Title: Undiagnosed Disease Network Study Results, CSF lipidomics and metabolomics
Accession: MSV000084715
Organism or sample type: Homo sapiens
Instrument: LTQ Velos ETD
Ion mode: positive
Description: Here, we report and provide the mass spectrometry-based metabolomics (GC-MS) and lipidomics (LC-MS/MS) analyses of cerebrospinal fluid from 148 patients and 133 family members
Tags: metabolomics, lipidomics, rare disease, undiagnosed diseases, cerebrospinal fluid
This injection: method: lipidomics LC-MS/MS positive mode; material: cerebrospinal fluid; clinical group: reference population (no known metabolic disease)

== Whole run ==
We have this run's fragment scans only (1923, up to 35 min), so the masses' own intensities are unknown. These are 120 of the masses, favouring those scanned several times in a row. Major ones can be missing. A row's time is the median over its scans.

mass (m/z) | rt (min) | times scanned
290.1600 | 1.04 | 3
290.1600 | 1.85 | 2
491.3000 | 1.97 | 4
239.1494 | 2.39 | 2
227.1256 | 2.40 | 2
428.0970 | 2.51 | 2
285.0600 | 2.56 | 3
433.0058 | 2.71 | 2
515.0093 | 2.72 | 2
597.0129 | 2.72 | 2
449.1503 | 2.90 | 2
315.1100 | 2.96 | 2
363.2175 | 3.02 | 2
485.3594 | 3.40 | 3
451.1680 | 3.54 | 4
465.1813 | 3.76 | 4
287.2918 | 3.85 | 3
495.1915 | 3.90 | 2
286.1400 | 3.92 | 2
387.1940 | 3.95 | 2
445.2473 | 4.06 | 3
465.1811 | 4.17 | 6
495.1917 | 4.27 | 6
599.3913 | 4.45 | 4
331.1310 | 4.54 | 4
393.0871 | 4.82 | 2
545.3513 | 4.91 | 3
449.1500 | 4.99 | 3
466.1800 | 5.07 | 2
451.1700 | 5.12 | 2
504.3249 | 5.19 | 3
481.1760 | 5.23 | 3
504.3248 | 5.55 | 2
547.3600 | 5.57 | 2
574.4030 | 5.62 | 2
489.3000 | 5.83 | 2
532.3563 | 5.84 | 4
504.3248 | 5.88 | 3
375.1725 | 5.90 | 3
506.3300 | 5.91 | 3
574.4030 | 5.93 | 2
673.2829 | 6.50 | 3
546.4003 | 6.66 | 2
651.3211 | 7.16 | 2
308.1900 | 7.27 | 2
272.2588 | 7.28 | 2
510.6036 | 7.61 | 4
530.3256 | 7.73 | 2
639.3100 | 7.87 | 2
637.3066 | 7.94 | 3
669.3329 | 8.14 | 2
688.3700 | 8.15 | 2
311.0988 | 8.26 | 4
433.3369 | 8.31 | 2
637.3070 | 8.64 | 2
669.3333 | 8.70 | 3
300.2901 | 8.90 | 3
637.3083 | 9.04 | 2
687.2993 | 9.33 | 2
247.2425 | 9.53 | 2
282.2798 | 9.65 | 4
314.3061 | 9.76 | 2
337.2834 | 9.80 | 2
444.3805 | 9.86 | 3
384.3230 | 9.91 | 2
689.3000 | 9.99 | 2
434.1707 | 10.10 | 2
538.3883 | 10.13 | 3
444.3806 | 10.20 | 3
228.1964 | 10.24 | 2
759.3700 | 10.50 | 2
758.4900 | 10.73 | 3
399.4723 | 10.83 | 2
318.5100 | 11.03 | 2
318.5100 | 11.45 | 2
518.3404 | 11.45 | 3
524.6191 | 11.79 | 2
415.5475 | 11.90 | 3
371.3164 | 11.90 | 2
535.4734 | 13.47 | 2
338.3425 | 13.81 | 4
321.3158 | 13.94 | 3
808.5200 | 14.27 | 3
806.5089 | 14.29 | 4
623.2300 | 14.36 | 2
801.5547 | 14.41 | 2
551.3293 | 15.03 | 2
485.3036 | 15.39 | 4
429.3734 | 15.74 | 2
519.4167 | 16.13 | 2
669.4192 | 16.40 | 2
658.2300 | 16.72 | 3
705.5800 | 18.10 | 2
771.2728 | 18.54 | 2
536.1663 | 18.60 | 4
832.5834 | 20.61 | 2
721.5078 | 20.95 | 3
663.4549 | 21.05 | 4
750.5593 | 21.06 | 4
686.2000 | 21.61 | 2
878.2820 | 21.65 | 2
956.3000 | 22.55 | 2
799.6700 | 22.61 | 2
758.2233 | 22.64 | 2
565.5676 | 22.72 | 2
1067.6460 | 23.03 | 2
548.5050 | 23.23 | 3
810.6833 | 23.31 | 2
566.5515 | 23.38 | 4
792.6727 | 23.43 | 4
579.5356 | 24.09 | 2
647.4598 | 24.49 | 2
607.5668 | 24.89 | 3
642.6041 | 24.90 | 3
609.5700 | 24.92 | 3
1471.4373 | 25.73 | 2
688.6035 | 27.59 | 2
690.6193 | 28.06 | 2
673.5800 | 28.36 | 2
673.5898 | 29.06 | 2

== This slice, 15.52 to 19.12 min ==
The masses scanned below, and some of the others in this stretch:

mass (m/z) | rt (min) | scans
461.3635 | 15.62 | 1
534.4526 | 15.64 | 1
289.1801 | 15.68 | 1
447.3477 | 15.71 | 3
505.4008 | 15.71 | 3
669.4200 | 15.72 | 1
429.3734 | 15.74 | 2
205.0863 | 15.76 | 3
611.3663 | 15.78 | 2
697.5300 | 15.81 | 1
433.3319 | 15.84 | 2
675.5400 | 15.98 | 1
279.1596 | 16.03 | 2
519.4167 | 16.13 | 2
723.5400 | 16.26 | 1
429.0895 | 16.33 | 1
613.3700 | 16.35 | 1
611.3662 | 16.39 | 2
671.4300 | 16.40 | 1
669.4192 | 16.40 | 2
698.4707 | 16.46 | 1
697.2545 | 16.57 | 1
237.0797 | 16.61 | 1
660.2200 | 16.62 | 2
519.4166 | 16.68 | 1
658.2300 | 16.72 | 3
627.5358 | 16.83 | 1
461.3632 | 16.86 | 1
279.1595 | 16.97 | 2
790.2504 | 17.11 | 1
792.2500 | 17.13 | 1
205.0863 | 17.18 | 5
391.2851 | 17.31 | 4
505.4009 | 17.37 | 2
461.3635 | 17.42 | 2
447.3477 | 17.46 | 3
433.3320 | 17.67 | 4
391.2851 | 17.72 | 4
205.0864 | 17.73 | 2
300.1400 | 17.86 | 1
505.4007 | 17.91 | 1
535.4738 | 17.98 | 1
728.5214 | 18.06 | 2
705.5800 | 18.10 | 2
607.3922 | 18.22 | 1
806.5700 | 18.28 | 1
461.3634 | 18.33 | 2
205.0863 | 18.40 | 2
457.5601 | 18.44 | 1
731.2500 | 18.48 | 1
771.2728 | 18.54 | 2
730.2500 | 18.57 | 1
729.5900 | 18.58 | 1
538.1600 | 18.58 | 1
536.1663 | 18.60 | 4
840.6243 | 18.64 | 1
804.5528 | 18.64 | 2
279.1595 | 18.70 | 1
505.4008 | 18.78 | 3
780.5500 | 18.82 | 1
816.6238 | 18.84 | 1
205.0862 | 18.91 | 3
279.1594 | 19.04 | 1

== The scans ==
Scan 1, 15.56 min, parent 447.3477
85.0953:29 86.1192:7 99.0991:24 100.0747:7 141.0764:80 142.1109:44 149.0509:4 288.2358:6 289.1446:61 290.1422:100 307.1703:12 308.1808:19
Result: Ion formula probably C28H47O4+. A better scan would help confirm this. Much of the strong signal is not assigned to this ion.

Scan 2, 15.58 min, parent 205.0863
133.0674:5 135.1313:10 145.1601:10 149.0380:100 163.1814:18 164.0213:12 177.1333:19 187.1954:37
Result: Ion formula probably C12H13O3+. A better scan would help confirm this.

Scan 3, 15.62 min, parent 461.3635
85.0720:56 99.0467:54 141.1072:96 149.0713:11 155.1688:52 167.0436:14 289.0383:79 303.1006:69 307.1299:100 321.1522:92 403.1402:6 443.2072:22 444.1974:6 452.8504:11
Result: The ion is C29H49O4+. A better scan would help confirm this. Much of the strong signal is not assigned to this ion.

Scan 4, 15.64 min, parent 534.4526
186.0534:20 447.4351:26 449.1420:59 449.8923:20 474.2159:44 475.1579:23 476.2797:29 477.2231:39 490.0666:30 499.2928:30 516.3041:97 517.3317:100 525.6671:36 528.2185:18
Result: Ion formula probably C33H60NO4+. A better scan would help confirm this. Much of the strong signal is not assigned to this ion.

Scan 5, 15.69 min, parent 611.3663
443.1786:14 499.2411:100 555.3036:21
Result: Ion formula probably C40H52O3P+. Confidence 0.66.
Peak assignments:
- 443.1786 = C28H28O3P+ (loss of C12H24)
- 499.2411 = C32H36O3P+ (loss of C8H16)
- 555.3036 = C36H44O3P+ (loss of C4H8)
Chance of each structure for C40H51O3P [M+H]+:
- CC(C)(C)c1ccc(OP(Oc2ccc(-c3ccccc3)cc2)Oc2ccc(C(C)(C)C)cc2C(C)(C)C)c(C(C)(C)C)c1 (in silico) (0.10)
- other (0.90)

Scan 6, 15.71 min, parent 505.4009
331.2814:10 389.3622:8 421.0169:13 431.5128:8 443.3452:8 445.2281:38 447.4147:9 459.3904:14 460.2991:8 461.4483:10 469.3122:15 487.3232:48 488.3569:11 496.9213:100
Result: Ion formula probably C30H53N2O4+. A better scan would help confirm this. Much of the strong signal is not assigned to this ion.

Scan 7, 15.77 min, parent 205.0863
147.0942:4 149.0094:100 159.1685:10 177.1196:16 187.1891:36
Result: Ion formula probably C12H13O3+. A better scan would help confirm this. Much of the strong signal is not assigned to this ion.

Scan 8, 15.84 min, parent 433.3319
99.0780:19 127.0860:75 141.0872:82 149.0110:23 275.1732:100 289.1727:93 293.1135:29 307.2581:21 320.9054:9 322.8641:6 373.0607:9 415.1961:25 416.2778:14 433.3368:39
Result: Ion formula probably C27H45O4+. A better scan would help confirm this. Much of the strong signal is not assigned to this ion.

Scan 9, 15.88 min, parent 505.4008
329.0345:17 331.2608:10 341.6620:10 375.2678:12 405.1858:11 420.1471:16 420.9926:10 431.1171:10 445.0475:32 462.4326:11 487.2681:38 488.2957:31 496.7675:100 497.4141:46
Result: Ion formula probably C30H53N2O4+. A better scan would help confirm this. Much of the strong signal is not assigned to this ion.

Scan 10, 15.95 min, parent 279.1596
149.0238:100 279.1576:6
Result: C16H23O4+; most likely C16H22O4 as [M+H]+. No structure assigned. A better scan would help confirm this. Confidence 0.78.
Peak assignments:
- 149.0238 = C8H5O3+ (loss of C8H18O)
- 279.1576 = precursor
Chance of each structure for C16H22O4 [M+H]+:
- Dibutyl phthalate, CCCCOC(=O)c1ccccc1C(=O)OCCCC (0.31)
- Diisobutyl phthalate, CC(C)COC(=O)c1ccccc1C(=O)OCC(C)C (0.04)
- Octyl hydrogen phthalate, CCCCCCCCOC(=O)c1ccccc1C(=O)O (0.04)
- other (0.61)

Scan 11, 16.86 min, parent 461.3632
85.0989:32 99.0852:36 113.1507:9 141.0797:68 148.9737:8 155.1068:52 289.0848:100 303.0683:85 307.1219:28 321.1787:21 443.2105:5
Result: Ion formula probably C29H49O4+. A better scan would help confirm this. Much of the strong signal is not assigned to this ion.

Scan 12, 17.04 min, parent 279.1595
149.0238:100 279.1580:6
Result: C16H23O4+; most likely C16H22O4 as [M+H]+. No structure assigned. Confidence 0.83.
Peak assignments:
- 149.0238 = C8H5O3+ (loss of C8H18O)
- 279.1580 = precursor

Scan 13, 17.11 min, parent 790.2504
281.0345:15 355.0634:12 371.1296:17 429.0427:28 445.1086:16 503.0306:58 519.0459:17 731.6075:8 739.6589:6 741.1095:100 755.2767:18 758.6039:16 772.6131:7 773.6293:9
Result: Likely siloxane background ion. A better scan would help confirm this. Confidence 0.93.

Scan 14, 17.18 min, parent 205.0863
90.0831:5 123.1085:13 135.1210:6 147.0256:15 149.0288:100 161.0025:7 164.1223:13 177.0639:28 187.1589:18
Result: Ion formula probably C12H13O3+. A better scan would help confirm this. Much of the strong signal is not assigned to this ion.

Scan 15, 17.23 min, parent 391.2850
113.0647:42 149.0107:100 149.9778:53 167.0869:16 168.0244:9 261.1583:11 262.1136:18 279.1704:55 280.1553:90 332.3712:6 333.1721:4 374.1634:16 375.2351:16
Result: Ion formula probably C24H39O4+. A better scan would help confirm this. Much of the strong signal is not assigned to this ion.

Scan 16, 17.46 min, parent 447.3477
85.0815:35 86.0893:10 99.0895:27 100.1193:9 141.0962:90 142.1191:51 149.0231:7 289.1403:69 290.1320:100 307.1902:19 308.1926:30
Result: C28H47O4+; most likely C28H46O4 as [M+H]+. No structure assigned. Much of the strong signal is not assigned to this ion.

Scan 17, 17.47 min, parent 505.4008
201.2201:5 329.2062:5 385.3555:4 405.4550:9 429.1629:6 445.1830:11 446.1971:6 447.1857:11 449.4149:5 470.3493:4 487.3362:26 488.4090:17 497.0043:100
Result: Ion formula probably C30H53N2O4+. A better scan would help confirm this. Much of the strong signal is not assigned to this ion.

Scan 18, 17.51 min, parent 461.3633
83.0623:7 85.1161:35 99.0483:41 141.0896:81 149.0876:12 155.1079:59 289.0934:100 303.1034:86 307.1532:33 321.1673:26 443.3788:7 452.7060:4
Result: The ion is C29H49O4+. A better scan would help confirm this. Much of the strong signal is not assigned to this ion.

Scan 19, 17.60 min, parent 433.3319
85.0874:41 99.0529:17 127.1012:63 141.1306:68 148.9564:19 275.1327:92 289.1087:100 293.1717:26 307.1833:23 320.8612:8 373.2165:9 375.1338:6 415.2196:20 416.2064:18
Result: Ion formula probably C27H45O4+. A better scan would help confirm this. Much of the strong signal is not assigned to this ion.

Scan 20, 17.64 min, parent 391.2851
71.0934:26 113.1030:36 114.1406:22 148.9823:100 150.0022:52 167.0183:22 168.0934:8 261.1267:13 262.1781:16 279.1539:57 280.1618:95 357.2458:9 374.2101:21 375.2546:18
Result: Ion formula probably C24H39O4+. Much of the strong signal is not assigned to this ion.

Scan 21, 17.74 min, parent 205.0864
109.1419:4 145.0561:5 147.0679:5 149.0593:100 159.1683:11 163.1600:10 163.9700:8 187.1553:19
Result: The ion is C12H13O3+. A better scan would help confirm this. Confidence 0.90.
Peak assignments:
- 149.0593 = C9H9O2+ (loss of C3H4O)
Chance of each structure for C12H12O3 [M+H]+:
- 7-Ethoxy-4-methylcoumarin, CCOc1ccc2c(C)cc(=O)oc2c1 (0.13)
- C=C(C)C1Cc2c(ccc(C=O)c2O)O1 (0.03)
- other (0.84)

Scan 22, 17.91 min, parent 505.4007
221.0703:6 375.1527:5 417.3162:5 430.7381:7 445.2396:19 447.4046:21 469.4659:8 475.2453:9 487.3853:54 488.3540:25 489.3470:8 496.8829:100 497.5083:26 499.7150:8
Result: Ion formula probably C30H53N2O4+. A better scan would help confirm this. Much of the strong signal is not assigned to this ion.

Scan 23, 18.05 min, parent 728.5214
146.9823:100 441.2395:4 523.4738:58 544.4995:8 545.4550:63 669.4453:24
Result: C38H76NNaO8P+; most likely C38H76NO8P as [M+Na]+. No structure assigned. Confidence 0.90.
Peak assignments:
- 146.9823 = C2H5NaO4P+
- 441.2395 = C21H39NaO6P+
- 523.4738 = C33H63O4+
- 545.4550 = C33H62NaO4+ (loss of C5H14NO4P)

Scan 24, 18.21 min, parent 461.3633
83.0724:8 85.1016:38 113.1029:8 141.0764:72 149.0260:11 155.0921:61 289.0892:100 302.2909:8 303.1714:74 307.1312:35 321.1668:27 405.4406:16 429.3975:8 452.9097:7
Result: Ion formula probably C29H49O4+. A better scan would help confirm this. Much of the strong signal is not assigned to this ion.

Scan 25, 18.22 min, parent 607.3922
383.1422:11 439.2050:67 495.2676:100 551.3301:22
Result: C38H56O4P+; most likely C38H55O4P as [M+H]+. No structure assigned. Confidence 0.88.
Peak assignments:
- 383.1422 = C22H24O4P+
- 439.2050 = C26H32O4P+ (loss of C12H24)
- 495.2676 = C30H40O4P+ (loss of C8H16)
- 551.3301 = C34H48O4P+ (loss of C4H8)
Chance of each structure for C38H55O4P [M+H]+:
- CC(C)(C)c1ccc(OP(=O)(Oc2ccc(C(C)(C)C)cc2C(C)(C)C)Oc2ccc(C(C)(C)C)cc2C(C)(C)C)cc1 (in silico) (0.16)
- (2-tert-butylphenyl) bis(2,4-ditert-butylphenyl) phosphate, CC(C)(C)c1ccc(OP(=O)(Oc2ccccc2C(C)(C)C)Oc2ccc(C(C)(C)C)cc2C(C)(C)C)c(C(C)(C)C)c1 (0.04)
- other (0.80)

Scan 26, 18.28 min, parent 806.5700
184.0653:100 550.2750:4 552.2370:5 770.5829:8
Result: Ion formula probably C46H81NO8P+. A better scan would help confirm this. Confidence 0.71.

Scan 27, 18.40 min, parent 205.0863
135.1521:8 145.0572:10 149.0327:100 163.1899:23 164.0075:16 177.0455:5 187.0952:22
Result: Ion formula probably C12H13O3+. A better scan would help confirm this. Much of the strong signal is not assigned to this ion.

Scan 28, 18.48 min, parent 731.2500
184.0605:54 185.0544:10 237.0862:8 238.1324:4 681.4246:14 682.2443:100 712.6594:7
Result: No annotation.

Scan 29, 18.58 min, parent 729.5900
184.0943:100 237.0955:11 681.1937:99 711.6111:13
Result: Ion formula probably C41H82N2O6P+. A better scan would help confirm this. Much of the strong signal is not assigned to this ion.

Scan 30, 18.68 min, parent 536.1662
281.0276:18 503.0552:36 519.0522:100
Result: Likely siloxane background ion. A better scan would help confirm this. Confidence 0.93.

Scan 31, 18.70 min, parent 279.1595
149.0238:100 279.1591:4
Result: C16H23O4+; most likely C16H22O4 as [M+H]+. No structure assigned. Confidence 0.80.
Peak assignments:
- 149.0238 = C8H5O3+ (loss of C8H18O)
- 279.1591 = precursor

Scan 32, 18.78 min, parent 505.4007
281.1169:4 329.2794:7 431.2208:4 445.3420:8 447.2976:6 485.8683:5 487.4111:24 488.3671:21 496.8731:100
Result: Ion formula probably C30H53N2O4+. A better scan would help confirm this. Much of the strong signal is not assigned to this ion.

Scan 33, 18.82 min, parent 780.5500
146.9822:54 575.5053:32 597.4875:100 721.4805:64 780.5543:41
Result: C42H80NNaO8P+; most likely C42H80NO8P as [M+Na]+. No structure assigned. Confidence 0.83.
Peak assignments:
- 146.9822 = C2H5NaO4P+
- 575.5053 = C37H67O4+
- 721.4805 = C39H71NaO8P+ (loss of C3H9N)
- 780.5543 = precursor

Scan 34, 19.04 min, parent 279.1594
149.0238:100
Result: C16H23O4+; most likely C16H22O4 as [M+H]+. No structure assigned. Confidence 0.89. Likely class: Benzene and substituted derivatives.
Peak assignments:
- 149.0238 = C8H5O3+ (loss of C8H18O)

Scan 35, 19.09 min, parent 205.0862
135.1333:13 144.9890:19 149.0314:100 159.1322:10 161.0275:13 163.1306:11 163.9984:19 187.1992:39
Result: Ion formula probably C12H13O3+. A better scan would help confirm this. Much of the strong signal is not assigned to this ion.

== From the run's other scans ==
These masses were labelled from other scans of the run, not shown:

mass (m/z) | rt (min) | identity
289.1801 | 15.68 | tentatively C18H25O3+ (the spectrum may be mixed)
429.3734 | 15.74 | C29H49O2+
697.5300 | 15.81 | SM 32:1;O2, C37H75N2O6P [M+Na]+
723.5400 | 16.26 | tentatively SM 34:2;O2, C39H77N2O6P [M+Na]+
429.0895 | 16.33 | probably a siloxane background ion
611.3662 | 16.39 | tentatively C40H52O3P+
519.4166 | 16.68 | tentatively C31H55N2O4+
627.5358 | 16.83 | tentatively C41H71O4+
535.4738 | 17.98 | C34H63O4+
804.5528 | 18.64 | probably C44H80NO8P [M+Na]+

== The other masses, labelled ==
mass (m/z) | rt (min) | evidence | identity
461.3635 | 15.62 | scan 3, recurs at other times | probably C29H49O4+ (the spectrum may be mixed) (perhaps background, or a peak's tail)
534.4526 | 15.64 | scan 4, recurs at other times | tentatively C33H60NO4+ (the spectrum may be mixed) (perhaps background, or a peak's tail)
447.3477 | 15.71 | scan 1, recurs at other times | tentatively C28H47O4+ (the spectrum may be mixed) (perhaps background, or a peak's tail)
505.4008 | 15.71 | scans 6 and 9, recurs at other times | tentatively C30H53N2O4+ (the spectrum may be mixed) (perhaps background, or a peak's tail)
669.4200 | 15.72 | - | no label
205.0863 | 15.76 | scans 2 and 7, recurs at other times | tentatively C12H13O3+ (perhaps background, or a peak's tail)
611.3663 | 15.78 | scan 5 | tentatively C40H52O3P+
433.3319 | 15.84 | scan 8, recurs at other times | tentatively C27H45O4+ (the spectrum may be mixed) (perhaps background, or a peak's tail)
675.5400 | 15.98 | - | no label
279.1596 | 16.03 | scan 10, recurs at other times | probably C16H22O4 [M+H]+ (perhaps background, or a peak's tail)
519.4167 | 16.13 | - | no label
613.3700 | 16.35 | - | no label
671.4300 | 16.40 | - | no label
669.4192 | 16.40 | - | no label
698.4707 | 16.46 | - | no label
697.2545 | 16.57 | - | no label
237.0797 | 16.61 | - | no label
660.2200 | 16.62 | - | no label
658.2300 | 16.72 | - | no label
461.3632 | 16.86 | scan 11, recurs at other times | tentatively C29H49O4+ (the spectrum may be mixed) (perhaps background, or a peak's tail)
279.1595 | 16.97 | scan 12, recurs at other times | probably C16H22O4 [M+H]+ (perhaps background, or a peak's tail)
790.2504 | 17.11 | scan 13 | probably a siloxane background ion
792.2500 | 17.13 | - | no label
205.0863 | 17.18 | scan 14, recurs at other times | tentatively C12H13O3+ (the spectrum may be mixed) (perhaps background, or a peak's tail)
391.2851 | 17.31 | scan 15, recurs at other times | tentatively C24H39O4+ (the spectrum may be mixed) (perhaps background, or a peak's tail)
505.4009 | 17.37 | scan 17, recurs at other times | tentatively C30H53N2O4+ (the spectrum may be mixed) (perhaps background, or a peak's tail)
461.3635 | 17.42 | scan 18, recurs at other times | probably C29H49O4+ (the spectrum may be mixed) (perhaps background, or a peak's tail)
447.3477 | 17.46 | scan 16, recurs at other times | probably C28H46O4 [M+H]+ (the spectrum may be mixed) (perhaps background, or a peak's tail)
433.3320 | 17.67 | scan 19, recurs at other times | tentatively C27H45O4+ (the spectrum may be mixed) (perhaps background, or a peak's tail)
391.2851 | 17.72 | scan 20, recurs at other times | tentatively C24H39O4+ (the spectrum may be mixed) (perhaps background, or a peak's tail)
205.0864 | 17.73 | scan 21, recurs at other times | probably C12H13O3+ (perhaps background, or a peak's tail)
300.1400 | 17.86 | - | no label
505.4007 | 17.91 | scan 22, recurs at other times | tentatively C30H53N2O4+ (the spectrum may be mixed) (perhaps background, or a peak's tail)
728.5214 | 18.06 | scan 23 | probably C38H76NO8P [M+Na]+
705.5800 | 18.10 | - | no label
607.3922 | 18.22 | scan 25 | probably C38H55O4P [M+H]+
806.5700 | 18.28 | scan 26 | tentatively C46H81NO8P+
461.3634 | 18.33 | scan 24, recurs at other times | tentatively C29H49O4+ (the spectrum may be mixed) (perhaps background, or a peak's tail)
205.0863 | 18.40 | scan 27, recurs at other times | tentatively C12H13O3+ (the spectrum may be mixed) (perhaps background, or a peak's tail)
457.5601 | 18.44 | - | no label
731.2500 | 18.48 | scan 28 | no label
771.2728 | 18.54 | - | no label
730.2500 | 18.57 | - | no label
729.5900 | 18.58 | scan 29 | tentatively C41H82N2O6P+ (the spectrum may be mixed)
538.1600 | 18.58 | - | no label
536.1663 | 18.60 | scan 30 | probably a siloxane background ion
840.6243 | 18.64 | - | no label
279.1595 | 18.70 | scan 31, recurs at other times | probably C16H22O4 [M+H]+ (perhaps background, or a peak's tail)
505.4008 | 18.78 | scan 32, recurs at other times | tentatively C30H53N2O4+ (the spectrum may be mixed) (perhaps background, or a peak's tail)
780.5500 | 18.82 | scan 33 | probably C42H80NO8P [M+Na]+
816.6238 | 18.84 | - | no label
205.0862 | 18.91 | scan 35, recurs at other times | tentatively C12H13O3+ (the spectrum may be mixed) (perhaps background, or a peak's tail)
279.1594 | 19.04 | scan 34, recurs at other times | probably C16H22O4 [M+H]+ (perhaps background, or a peak's tail)